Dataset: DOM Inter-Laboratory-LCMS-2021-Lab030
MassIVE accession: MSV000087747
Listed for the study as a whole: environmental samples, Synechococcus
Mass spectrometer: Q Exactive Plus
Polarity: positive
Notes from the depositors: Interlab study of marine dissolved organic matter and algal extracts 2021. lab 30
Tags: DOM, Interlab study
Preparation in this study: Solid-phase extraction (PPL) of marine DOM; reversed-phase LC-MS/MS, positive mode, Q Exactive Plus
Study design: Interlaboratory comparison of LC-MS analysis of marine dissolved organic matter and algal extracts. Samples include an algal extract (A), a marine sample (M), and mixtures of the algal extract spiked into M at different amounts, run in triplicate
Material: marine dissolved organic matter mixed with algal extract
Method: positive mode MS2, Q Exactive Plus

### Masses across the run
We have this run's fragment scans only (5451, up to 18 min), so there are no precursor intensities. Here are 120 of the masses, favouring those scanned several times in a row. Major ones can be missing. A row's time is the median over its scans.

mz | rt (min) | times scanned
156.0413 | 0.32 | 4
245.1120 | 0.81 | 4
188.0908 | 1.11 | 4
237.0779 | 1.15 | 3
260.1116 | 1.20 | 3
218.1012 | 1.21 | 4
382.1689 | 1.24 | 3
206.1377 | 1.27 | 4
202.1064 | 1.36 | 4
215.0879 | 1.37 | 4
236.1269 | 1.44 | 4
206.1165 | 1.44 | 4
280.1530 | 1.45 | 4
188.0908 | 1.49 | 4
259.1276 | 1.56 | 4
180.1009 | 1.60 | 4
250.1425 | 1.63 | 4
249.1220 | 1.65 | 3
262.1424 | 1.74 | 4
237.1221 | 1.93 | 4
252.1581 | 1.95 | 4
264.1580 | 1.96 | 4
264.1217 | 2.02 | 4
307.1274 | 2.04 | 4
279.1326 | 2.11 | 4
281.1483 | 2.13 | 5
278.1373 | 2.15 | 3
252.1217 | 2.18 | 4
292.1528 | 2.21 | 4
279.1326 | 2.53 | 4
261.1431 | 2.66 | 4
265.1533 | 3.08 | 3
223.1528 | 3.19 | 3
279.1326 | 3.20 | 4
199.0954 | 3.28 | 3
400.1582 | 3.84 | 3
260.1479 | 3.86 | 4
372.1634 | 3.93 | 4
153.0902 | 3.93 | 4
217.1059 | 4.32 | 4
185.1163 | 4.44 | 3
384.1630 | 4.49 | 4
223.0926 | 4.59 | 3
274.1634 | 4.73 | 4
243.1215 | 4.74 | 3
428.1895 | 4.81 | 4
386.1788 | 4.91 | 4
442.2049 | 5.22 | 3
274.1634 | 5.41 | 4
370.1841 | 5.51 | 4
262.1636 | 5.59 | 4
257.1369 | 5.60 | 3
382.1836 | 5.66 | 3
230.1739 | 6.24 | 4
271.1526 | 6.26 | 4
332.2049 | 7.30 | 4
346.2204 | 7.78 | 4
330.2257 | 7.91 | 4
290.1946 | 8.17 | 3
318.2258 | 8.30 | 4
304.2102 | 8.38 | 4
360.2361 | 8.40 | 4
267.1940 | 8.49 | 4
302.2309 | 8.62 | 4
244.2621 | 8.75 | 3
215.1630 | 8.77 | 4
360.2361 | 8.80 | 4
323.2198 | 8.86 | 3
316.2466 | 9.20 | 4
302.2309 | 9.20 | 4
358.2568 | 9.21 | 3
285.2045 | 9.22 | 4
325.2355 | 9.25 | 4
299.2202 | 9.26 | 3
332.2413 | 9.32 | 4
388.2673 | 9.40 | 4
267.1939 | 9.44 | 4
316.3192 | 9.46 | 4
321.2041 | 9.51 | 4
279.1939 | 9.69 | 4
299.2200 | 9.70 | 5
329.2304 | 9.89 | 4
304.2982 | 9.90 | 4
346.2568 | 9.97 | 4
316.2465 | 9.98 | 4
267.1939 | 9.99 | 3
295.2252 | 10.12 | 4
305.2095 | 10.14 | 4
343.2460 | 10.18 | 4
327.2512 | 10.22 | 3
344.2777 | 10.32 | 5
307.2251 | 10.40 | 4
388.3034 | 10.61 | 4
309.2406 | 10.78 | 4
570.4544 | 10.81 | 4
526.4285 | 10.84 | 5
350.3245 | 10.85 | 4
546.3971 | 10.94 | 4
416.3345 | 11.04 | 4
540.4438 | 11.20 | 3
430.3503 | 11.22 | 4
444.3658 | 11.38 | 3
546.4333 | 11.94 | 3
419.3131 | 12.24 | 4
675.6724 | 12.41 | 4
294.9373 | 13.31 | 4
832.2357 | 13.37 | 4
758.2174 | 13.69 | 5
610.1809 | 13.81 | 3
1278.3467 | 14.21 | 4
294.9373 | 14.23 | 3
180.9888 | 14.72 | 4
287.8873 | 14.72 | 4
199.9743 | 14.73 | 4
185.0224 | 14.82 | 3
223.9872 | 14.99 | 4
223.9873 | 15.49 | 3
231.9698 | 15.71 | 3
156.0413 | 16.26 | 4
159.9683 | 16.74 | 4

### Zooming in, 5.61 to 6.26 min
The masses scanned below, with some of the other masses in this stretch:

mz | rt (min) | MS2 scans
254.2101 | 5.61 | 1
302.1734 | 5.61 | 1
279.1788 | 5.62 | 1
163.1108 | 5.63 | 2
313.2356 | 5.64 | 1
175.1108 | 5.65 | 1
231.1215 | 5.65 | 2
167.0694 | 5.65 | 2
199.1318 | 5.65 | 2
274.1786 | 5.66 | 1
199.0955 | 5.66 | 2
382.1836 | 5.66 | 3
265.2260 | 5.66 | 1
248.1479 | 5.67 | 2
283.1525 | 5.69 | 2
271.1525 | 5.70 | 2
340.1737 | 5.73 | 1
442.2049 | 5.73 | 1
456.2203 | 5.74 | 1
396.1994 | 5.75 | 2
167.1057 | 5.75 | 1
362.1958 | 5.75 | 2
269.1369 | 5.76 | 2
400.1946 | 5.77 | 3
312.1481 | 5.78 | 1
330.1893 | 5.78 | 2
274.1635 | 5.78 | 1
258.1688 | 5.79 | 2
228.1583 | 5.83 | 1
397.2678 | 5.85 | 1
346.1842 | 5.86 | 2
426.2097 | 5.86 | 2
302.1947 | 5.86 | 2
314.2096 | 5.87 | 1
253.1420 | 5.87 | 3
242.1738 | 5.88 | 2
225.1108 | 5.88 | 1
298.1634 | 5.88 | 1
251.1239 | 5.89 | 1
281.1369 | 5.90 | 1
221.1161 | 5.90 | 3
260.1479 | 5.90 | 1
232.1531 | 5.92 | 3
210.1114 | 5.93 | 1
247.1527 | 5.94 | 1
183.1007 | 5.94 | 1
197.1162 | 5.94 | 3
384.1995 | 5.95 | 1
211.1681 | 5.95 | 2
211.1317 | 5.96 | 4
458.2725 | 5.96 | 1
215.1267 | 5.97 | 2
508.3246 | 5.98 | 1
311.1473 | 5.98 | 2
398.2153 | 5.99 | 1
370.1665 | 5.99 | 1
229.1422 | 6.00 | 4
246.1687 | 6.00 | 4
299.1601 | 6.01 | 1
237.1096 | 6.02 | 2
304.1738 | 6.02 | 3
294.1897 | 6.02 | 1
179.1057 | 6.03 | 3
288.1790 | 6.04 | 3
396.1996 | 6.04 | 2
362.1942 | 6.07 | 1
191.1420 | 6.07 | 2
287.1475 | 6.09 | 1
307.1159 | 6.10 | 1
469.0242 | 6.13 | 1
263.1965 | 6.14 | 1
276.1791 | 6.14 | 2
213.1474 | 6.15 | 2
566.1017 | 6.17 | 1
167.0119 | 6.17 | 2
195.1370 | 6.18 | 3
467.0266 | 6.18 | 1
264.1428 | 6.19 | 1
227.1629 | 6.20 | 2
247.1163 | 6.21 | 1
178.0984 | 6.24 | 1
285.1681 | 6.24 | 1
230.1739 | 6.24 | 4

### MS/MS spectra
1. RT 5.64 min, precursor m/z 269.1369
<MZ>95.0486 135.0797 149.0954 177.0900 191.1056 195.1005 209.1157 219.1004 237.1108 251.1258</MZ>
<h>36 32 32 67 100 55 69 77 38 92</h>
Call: Likely formula C14H20O5 ([M+H]+, ion C14H21O5+).
Peak assignments:
  95.0486 C6H7O+
  135.0797 C9H11O+
  149.0954 C10H13O+
  177.0900 C11H13O2+
  191.1056 C12H15O2+
  195.1005 C11H15O3+
  209.1157 C12H17O3+
  219.1004 C13H15O3+
  237.1108 C13H17O4+
  251.1258 C14H19O4+

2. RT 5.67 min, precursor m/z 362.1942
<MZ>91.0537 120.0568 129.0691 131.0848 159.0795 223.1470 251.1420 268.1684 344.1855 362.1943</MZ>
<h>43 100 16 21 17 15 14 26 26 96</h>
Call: Likely formula C20H27NO5 ([M+H]+, ion C20H28NO5+).
Peak assignments:
  91.0537 C7H7+
  120.0568 C8H8O+•
  129.0691 C10H9+
  131.0848 C10H11+
  159.0795 C11H11O+
  223.1470 C17H19+
  251.1420 C18H19O+
  268.1684 C18H22NO+
  362.1943 C20H28NO5+ precursor

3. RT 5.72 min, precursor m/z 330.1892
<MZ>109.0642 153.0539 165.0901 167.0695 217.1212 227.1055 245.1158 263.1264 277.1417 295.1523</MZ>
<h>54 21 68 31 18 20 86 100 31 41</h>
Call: Likely formula C16H24O6 ([M+NH4]+, ion C16H28NO6+).
Peak assignments:
  109.0642 C7H9O+
  153.0539 C8H9O3+
  165.0901 C10H13O2+
  167.0695 C9H11O3+
  217.1212 C14H17O2+
  227.1055 C15H15O2+
  245.1158 C15H17O3+
  263.1264 C15H19O4+
  277.1417 C16H21O4+
  295.1523 C16H23O5+

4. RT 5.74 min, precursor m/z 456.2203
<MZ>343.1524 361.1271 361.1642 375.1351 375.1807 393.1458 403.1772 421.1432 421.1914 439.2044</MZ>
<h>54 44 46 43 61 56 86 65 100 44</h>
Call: Ion formula C22H34NO9+; adduct and structure open. This scan alone may not settle the call.

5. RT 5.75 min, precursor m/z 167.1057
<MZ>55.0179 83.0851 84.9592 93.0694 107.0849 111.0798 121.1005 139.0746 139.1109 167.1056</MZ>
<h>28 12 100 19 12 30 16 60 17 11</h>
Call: Ion formula C10H15O2+; adduct and structure open.
Peak assignments:
  55.0179 C3H3O+
  83.0851 C6H11+
  93.0694 C7H9+
  107.0849 C8H11+
  111.0798 C7H11O+
  139.0746 C8H11O2+
  139.1109 C9H15O+
  167.1056 C10H15O2+ precursor

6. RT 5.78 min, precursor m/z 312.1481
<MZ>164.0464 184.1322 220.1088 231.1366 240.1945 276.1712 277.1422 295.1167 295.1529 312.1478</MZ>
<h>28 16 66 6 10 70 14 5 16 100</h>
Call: Precursor loses HCl to 276.1712.

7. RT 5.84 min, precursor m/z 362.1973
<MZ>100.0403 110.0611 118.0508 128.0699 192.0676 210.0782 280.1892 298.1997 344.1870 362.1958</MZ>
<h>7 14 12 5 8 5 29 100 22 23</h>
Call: Precursor loses H2O to 344.1870. Low-mass fragments fit 128.0699 C6H10NO2+. Candidate ion formulas, none certain: C17H32NO5S+ 0.34.

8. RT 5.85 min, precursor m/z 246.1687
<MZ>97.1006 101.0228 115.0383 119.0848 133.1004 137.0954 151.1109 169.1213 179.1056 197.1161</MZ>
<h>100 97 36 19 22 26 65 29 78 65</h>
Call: Ion formula C12H24NO4+; adduct and structure open.
Peak assignments:
  97.1006 C7H13+
  101.0228 C4H5O3+
  115.0383 C5H7O3+
  119.0848 C9H11+
  133.1004 C10H13+
  137.0954 C9H13O+
  151.1109 C10H15O+
  169.1213 C10H17O2+
  179.1056 C11H15O2+
  197.1161 C11H17O3+

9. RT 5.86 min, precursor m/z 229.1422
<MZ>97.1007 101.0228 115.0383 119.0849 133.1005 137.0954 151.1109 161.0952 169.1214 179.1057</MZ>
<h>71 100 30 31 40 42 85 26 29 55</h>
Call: Likely formula C12H20O4 ([M+H]+, ion C12H21O4+).
Peak assignments:
  97.1007 C7H13+
  101.0228 C4H5O3+
  115.0383 C5H7O3+
  119.0849 C9H11+
  133.1005 C10H13+
  137.0954 C9H13O+
  151.1109 C10H15O+
  161.0952 C11H13O+
  169.1214 C10H17O2+
  179.1057 C11H15O2+

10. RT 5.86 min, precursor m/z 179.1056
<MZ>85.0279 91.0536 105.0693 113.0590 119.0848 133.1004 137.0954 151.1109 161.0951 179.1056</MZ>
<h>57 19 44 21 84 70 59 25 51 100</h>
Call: Ion formula C11H15O2+; adduct and structure open.
Peak assignments:
  85.0279 C4H5O2+
  91.0536 C7H7+
  105.0693 C8H9+
  113.0590 C6H9O2+
  119.0848 C9H11+
  133.1004 C10H13+
  137.0954 C9H13O+
  151.1109 C10H15O+
  161.0951 C11H13O+
  179.1056 C11H15O2+ precursor

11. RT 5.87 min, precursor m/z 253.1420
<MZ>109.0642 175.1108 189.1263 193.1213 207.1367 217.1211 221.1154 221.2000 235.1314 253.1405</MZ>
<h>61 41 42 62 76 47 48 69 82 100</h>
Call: Ion formula C14H21O4+; adduct and structure open.
Peak assignments:
  109.0642 C7H9O+
  175.1108 C12H15O+
  189.1263 C13H17O+
  193.1213 C12H17O2+
  207.1367 C13H19O2+
  217.1211 C14H17O2+
  221.1154 C13H17O3+
  235.1314 C14H19O3+
  253.1405 C14H21O4+ precursor

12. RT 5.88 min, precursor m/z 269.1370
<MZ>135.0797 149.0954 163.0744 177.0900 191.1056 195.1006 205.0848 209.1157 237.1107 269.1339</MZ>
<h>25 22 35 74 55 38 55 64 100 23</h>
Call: Ion formula C14H21O5+; adduct and structure open.
Peak assignments:
  135.0797 C9H11O+
  149.0954 C10H13O+
  163.0744 C10H11O2+
  177.0900 C11H13O2+
  191.1056 C12H15O2+
  195.1006 C11H15O3+
  205.0848 C12H13O3+
  209.1157 C12H17O3+
  237.1107 C13H17O4+
  269.1339 C14H21O5+ precursor

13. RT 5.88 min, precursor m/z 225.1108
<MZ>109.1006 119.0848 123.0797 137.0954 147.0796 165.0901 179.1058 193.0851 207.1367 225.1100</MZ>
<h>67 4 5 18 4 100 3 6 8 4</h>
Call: Ion formula C12H17O4+; adduct and structure open.
Peak assignments:
  109.1006 C8H13+
  123.0797 C8H11O+
  137.0954 C9H13O+
  165.0901 C10H13O2+
  193.0851 C11H13O3+
  225.1100 C12H17O4+ precursor

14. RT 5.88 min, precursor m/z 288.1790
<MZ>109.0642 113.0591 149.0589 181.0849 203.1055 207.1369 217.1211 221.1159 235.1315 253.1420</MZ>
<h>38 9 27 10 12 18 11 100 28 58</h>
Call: Ion formula C14H26NO5+; adduct and structure open.
Peak assignments:
  109.0642 C7H9O+
  113.0591 C6H9O2+
  149.0589 C9H9O2+
  203.1055 C13H15O2+
  207.1369 C13H19O2+
  217.1211 C14H17O2+
  221.1159 C13H17O3+
  235.1315 C14H19O3+
  253.1420 C14H21O4+

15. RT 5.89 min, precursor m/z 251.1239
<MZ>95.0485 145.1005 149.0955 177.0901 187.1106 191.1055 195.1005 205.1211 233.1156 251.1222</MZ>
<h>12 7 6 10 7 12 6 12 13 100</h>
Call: Low-mass fragments fit 95.0485 C6H7O+.

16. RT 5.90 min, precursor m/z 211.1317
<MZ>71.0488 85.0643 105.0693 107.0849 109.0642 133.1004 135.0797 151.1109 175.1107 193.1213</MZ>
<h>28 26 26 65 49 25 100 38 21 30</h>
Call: Ion formula C12H19O3+; adduct and structure open.
Peak assignments:
  71.0488 C4H7O+
  85.0643 C5H9O+
  105.0693 C8H9+
  107.0849 C8H11+
  109.0642 C7H9O+
  133.1004 C10H13+
  135.0797 C9H11O+
  151.1109 C10H15O+
  175.1107 C12H15O+
  193.1213 C12H17O2+

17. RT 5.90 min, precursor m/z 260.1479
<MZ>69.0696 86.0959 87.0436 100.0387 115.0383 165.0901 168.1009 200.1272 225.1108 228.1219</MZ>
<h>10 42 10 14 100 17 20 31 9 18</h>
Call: Ion formula C12H22NO5+; adduct and structure open. Likely class: Carboxylic acids and derivatives.
Peak assignments:
  69.0696 C5H9+
  86.0959 C5H12N+
  87.0436 C4H7O2+
  100.0387 C4H6NO2+
  115.0383 C5H7O3+
  165.0901 C10H13O2+
  168.1009 C9H14NO2+
  200.1272 C10H18NO3+
  225.1108 C12H17O4+
  228.1219 C11H18NO4+

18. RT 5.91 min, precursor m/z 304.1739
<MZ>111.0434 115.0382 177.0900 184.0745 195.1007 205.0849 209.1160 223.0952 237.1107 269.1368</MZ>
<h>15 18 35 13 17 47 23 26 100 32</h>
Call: Likely formula C14H22O6 ([M+NH4]+, ion C14H26NO6+).
Peak assignments:
  111.0434 C6H7O2+
  115.0382 C5H7O3+
  177.0900 C11H13O2+
  195.1007 C11H15O3+
  205.0849 C12H13O3+
  209.1160 C12H17O3+
  223.0952 C12H15O4+
  237.1107 C13H17O4+
  269.1368 C14H21O5+

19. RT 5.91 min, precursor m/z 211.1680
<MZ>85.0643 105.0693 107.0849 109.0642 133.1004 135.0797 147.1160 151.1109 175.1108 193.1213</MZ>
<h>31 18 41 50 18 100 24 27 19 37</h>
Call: Likely formula C13H22O2 ([M+H]+, ion C13H23O2+).
Peak assignments:
  85.0643 C5H9O+
  105.0693 C8H9+
  107.0849 C8H11+
  109.0642 C7H9O+
  133.1004 C10H13+
  147.1160 C11H15+
  151.1109 C10H15O+

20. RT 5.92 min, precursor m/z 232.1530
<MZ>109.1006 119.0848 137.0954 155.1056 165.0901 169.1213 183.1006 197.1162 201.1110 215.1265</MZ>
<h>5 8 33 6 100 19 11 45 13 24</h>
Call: Ion formula C11H22NO4+; adduct and structure open.
Peak assignments:
  109.1006 C8H13+
  119.0848 C9H11+
  137.0954 C9H13O+
  155.1056 C9H15O2+
  165.0901 C10H13O2+
  169.1213 C10H17O2+
  183.1006 C10H15O3+
  197.1162 C11H17O3+
  201.1110 C10H17O4+
  215.1265 C11H19O4+

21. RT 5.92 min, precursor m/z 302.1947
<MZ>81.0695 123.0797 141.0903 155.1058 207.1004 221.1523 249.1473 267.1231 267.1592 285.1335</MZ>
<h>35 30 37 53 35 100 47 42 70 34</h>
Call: Ion formula C15H28NO5+; adduct and structure open.
Peak assignments:
  81.0695 C6H9+
  123.0797 C8H11O+
  141.0903 C8H13O2+
  155.1058 C9H15O2+
  207.1004 C12H15O3+
  221.1523 C14H21O2+
  249.1473 C15H21O3+

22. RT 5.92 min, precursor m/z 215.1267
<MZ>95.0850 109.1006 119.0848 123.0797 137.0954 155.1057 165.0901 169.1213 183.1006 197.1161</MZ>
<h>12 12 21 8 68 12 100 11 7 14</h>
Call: Ion formula C11H19O4+; adduct and structure open.
Peak assignments:
  95.0850 C7H11+
  109.1006 C8H13+
  119.0848 C9H11+
  123.0797 C8H11O+
  137.0954 C9H13O+
  155.1057 C9H15O2+
  165.0901 C10H13O2+
  169.1213 C10H17O2+
  183.1006 C10H15O3+
  197.1161 C11H17O3+

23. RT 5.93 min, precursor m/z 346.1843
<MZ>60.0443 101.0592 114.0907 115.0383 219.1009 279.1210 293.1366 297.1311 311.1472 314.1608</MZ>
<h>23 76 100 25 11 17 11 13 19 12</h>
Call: Ion formula C16H28NO7+; adduct and structure open.
Peak assignments:
  101.0592 C5H9O2+
  115.0383 C5H7O3+
  219.1009 C13H15O3+
  279.1210 C15H19O5+
  293.1366 C16H21O5+
  297.1311 C15H21O6+
  311.1472 C16H23O6+

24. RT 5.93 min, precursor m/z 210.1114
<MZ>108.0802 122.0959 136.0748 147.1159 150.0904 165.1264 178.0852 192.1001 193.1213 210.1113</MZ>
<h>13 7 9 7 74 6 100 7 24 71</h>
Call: Ion formula C11H16NO3+; adduct and structure open.
Peak assignments:
  108.0802 C7H10N+
  122.0959 C8H12N+
  136.0748 C8H10NO+
  150.0904 C9H12NO+
  178.0852 C10H12NO2+
  192.1001 C11H14NO2+
  210.1113 C11H16NO3+ precursor

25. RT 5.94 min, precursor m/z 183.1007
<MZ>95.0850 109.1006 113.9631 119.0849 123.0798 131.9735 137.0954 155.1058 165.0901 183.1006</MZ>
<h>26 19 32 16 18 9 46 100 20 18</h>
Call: Ion formula C10H15O3+; adduct and structure open.
Peak assignments:
  95.0850 C7H11+
  109.1006 C8H13+
  119.0849 C9H11+
  123.0798 C8H11O+
  137.0954 C9H13O+
  155.1058 C9H15O2+
  165.0901 C10H13O2+
  183.1006 C10H15O3+ precursor

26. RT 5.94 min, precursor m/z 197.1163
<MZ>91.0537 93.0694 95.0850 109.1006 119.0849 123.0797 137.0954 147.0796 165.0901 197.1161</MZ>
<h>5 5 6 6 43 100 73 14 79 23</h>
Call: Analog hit: Methyl jasmonate | CCC=CCC1C(=O)CCC1CC(=O)OC | [M+H]+ | delta -28.0313 | -C2H4. That gives C11H16O3 ([M+H]+). Treat the relationship as a lead only.
Peak assignments:
  91.0537 C7H7+
  93.0694 C7H9+
  95.0850 C7H11+
  109.1006 C8H13+
  119.0849 C9H11+
  123.0797 C8H11O+
  137.0954 C9H13O+
  147.0796 C10H11O+
  165.0901 C10H13O2+
  197.1161 C11H17O3+ precursor

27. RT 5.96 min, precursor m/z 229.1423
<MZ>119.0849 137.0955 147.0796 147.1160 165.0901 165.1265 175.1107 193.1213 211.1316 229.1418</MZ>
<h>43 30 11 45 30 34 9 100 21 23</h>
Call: Ion formula C12H21O4+; adduct and structure open.
Peak assignments:
  119.0849 C9H11+
  137.0955 C9H13O+
  147.0796 C10H11O+
  147.1160 C11H15+
  165.0901 C10H13O2+
  165.1265 C11H17O+
  175.1107 C12H15O+
  193.1213 C12H17O2+
  211.1316 C12H19O3+
  229.1418 C12H21O4+ precursor

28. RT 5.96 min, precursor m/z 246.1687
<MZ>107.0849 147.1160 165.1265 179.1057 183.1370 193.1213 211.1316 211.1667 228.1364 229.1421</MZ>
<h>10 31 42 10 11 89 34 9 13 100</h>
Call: Ion formula C12H24NO4+; adduct and structure open.
Peak assignments:
  107.0849 C8H11+
  147.1160 C11H15+
  165.1265 C11H17O+
  179.1057 C11H15O2+
  183.1370 C11H19O2+
  193.1213 C12H17O2+
  211.1316 C12H19O3+
  229.1421 C12H21O4+

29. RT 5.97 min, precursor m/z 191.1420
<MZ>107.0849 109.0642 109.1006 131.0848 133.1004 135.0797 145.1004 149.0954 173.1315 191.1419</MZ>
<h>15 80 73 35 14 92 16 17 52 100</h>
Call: Ion formula C13H19O+; adduct and structure open.
Peak assignments:
  107.0849 C8H11+
  109.0642 C7H9O+
  109.1006 C8H13+
  131.0848 C10H11+
  133.1004 C10H13+
  135.0797 C9H11O+
  145.1004 C11H13+
  149.0954 C10H13O+
  173.1315 C13H17+
  191.1419 C13H19O+ precursor

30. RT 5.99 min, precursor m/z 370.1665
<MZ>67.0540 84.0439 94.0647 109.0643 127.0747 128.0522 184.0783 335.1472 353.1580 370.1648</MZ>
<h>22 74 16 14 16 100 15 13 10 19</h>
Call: Likely formula C18H27NO5S ([M+H]+, ion C18H28NO5S+).
Peak assignments:
  67.0540 C5H7+
  84.0439 C4H6NO+
  94.0647 C6H8N+
  109.0643 C7H9O+
  127.0747 C7H11O2+
  128.0522 C6H10NS+
  184.0783 C9H14NOS+
  370.1648 C18H28NO5S+ precursor

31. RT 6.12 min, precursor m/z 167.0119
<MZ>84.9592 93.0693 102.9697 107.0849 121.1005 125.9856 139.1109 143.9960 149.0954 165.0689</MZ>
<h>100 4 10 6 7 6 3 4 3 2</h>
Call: Probably not a sample metabolite as such: calcium adduct ion, CaC5H7N2O2+.

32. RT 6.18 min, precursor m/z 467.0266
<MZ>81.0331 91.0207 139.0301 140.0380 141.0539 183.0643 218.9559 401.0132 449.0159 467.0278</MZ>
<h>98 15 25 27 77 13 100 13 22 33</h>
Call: Precursor loses H2O to 449.0159. Low-mass fragments fit 141.0539 C7H9O3+, 81.0331 C5H5O+.

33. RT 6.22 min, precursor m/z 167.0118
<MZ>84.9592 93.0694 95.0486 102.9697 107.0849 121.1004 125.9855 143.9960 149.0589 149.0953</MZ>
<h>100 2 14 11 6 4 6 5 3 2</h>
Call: Likely inorganic or metal-containing ion.

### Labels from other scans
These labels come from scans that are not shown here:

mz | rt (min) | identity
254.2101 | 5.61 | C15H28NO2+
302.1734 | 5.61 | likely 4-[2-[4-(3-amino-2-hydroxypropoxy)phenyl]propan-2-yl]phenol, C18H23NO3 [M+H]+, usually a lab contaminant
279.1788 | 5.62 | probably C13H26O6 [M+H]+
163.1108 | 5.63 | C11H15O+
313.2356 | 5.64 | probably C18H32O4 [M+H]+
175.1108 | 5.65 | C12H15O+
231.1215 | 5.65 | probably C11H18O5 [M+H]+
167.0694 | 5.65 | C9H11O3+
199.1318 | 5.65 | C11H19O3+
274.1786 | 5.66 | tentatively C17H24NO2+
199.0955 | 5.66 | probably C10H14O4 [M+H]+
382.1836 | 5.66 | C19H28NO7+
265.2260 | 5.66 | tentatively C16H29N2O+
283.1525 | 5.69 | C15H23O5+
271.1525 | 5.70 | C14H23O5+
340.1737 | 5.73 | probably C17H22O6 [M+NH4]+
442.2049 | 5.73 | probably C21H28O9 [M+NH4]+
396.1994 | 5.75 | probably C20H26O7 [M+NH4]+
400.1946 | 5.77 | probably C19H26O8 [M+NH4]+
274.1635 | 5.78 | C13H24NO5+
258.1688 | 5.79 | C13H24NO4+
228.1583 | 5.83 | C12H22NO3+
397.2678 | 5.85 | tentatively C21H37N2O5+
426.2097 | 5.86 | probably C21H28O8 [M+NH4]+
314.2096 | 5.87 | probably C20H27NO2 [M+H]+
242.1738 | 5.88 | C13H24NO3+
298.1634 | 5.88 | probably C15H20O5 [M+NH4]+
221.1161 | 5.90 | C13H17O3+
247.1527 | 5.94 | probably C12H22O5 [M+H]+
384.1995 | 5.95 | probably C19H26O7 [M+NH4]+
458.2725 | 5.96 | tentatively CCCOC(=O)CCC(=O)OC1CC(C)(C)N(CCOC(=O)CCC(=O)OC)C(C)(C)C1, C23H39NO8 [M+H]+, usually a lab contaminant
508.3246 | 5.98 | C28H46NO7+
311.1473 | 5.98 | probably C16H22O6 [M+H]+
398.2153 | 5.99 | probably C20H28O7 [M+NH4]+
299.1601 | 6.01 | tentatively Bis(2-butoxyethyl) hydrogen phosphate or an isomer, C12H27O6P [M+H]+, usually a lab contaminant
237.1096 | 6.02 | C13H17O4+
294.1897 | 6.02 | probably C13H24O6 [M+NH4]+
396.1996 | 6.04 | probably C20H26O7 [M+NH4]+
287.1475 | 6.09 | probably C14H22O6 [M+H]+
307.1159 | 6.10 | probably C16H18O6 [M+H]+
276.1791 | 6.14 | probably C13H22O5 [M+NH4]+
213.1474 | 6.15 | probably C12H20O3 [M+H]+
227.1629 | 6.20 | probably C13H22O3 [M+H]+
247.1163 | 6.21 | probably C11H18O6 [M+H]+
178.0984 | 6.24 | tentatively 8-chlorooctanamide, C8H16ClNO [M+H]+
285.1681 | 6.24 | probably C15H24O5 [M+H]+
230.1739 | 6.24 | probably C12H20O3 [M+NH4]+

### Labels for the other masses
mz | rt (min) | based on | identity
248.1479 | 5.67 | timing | probably [M+NH4]+ of the molecule that gives 231.1215 (C11H18O5)
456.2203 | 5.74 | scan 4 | probably C22H34NO9+
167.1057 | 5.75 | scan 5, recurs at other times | C10H15O2+ (perhaps background, or a peak's tail)
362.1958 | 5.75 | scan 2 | probably C20H27NO5 [M+H]+
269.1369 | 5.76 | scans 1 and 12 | probably C14H20O5 [M+H]+
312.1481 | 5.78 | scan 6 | not assigned
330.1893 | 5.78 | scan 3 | probably C16H24O6 [M+NH4]+
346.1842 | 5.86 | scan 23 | C16H28NO7+
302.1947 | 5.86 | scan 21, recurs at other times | C15H28NO5+ (perhaps background, or a peak's tail)
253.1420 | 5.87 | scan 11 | C14H21O4+
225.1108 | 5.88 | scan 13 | C12H17O4+
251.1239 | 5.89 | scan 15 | not assigned
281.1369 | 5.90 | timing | probably [M+H]+ of the molecule that gives 298.1634 (C15H20O5)
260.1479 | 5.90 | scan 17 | C12H22NO5+
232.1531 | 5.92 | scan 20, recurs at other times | C11H22NO4+ (perhaps background, or a peak's tail)
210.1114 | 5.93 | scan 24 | C11H16NO3+
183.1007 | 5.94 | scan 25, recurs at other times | C10H15O3+ (perhaps background, or a peak's tail)
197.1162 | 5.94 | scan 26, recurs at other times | probably C11H16O3 [M+H]+ (perhaps background, or a peak's tail)
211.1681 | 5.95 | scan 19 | probably C13H22O2 [M+H]+
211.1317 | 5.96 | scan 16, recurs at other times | C12H19O3+ (perhaps background, or a peak's tail)
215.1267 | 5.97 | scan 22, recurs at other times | C11H19O4+ (perhaps background, or a peak's tail)
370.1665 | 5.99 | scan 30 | probably C18H27NO5S [M+H]+
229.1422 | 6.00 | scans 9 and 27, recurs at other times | probably C12H20O4 [M+H]+ (perhaps background, or a peak's tail)
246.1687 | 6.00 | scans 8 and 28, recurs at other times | C12H24NO4+ (perhaps background, or a peak's tail)
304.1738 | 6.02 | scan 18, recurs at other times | probably C14H22O6 [M+NH4]+ (perhaps background, or a peak's tail)
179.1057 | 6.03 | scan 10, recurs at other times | C11H15O2+ (perhaps background, or a peak's tail)
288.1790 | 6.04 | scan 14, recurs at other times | C14H26NO5+ (perhaps background, or a peak's tail)
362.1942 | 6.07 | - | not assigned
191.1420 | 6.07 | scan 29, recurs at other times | C13H19O+ (perhaps background, or a peak's tail)
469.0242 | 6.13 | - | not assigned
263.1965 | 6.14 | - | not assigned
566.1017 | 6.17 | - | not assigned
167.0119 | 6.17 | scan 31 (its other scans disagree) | probably a calcium adduct ion
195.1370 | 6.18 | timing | probably [M+H-H2O]+ of the molecule that gives 213.1474 (C12H20O3)
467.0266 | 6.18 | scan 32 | not assigned
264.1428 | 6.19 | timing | probably [M+NH4]+ of the molecule that gives 247.1163 (C11H18O6)

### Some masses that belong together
- At 5.65 min, 2 masses probably come from one molecule, C11H18O5: 231.1215 [M+H]+ and 248.1479 [M+NH4]+.
- At 5.88 min, 2 masses probably come from one molecule, C15H20O5: 298.1634 [M+NH4]+ and 281.1369 [M+H]+.
- At 6.15 min, 2 masses probably come from one molecule, C12H20O3: 213.1474 [M+H]+ and 195.1370 [M+H-H2O]+.
- At 6.21 min, 2 masses probably come from one molecule, C11H18O6: 247.1163 [M+H]+ and 264.1428 [M+NH4]+.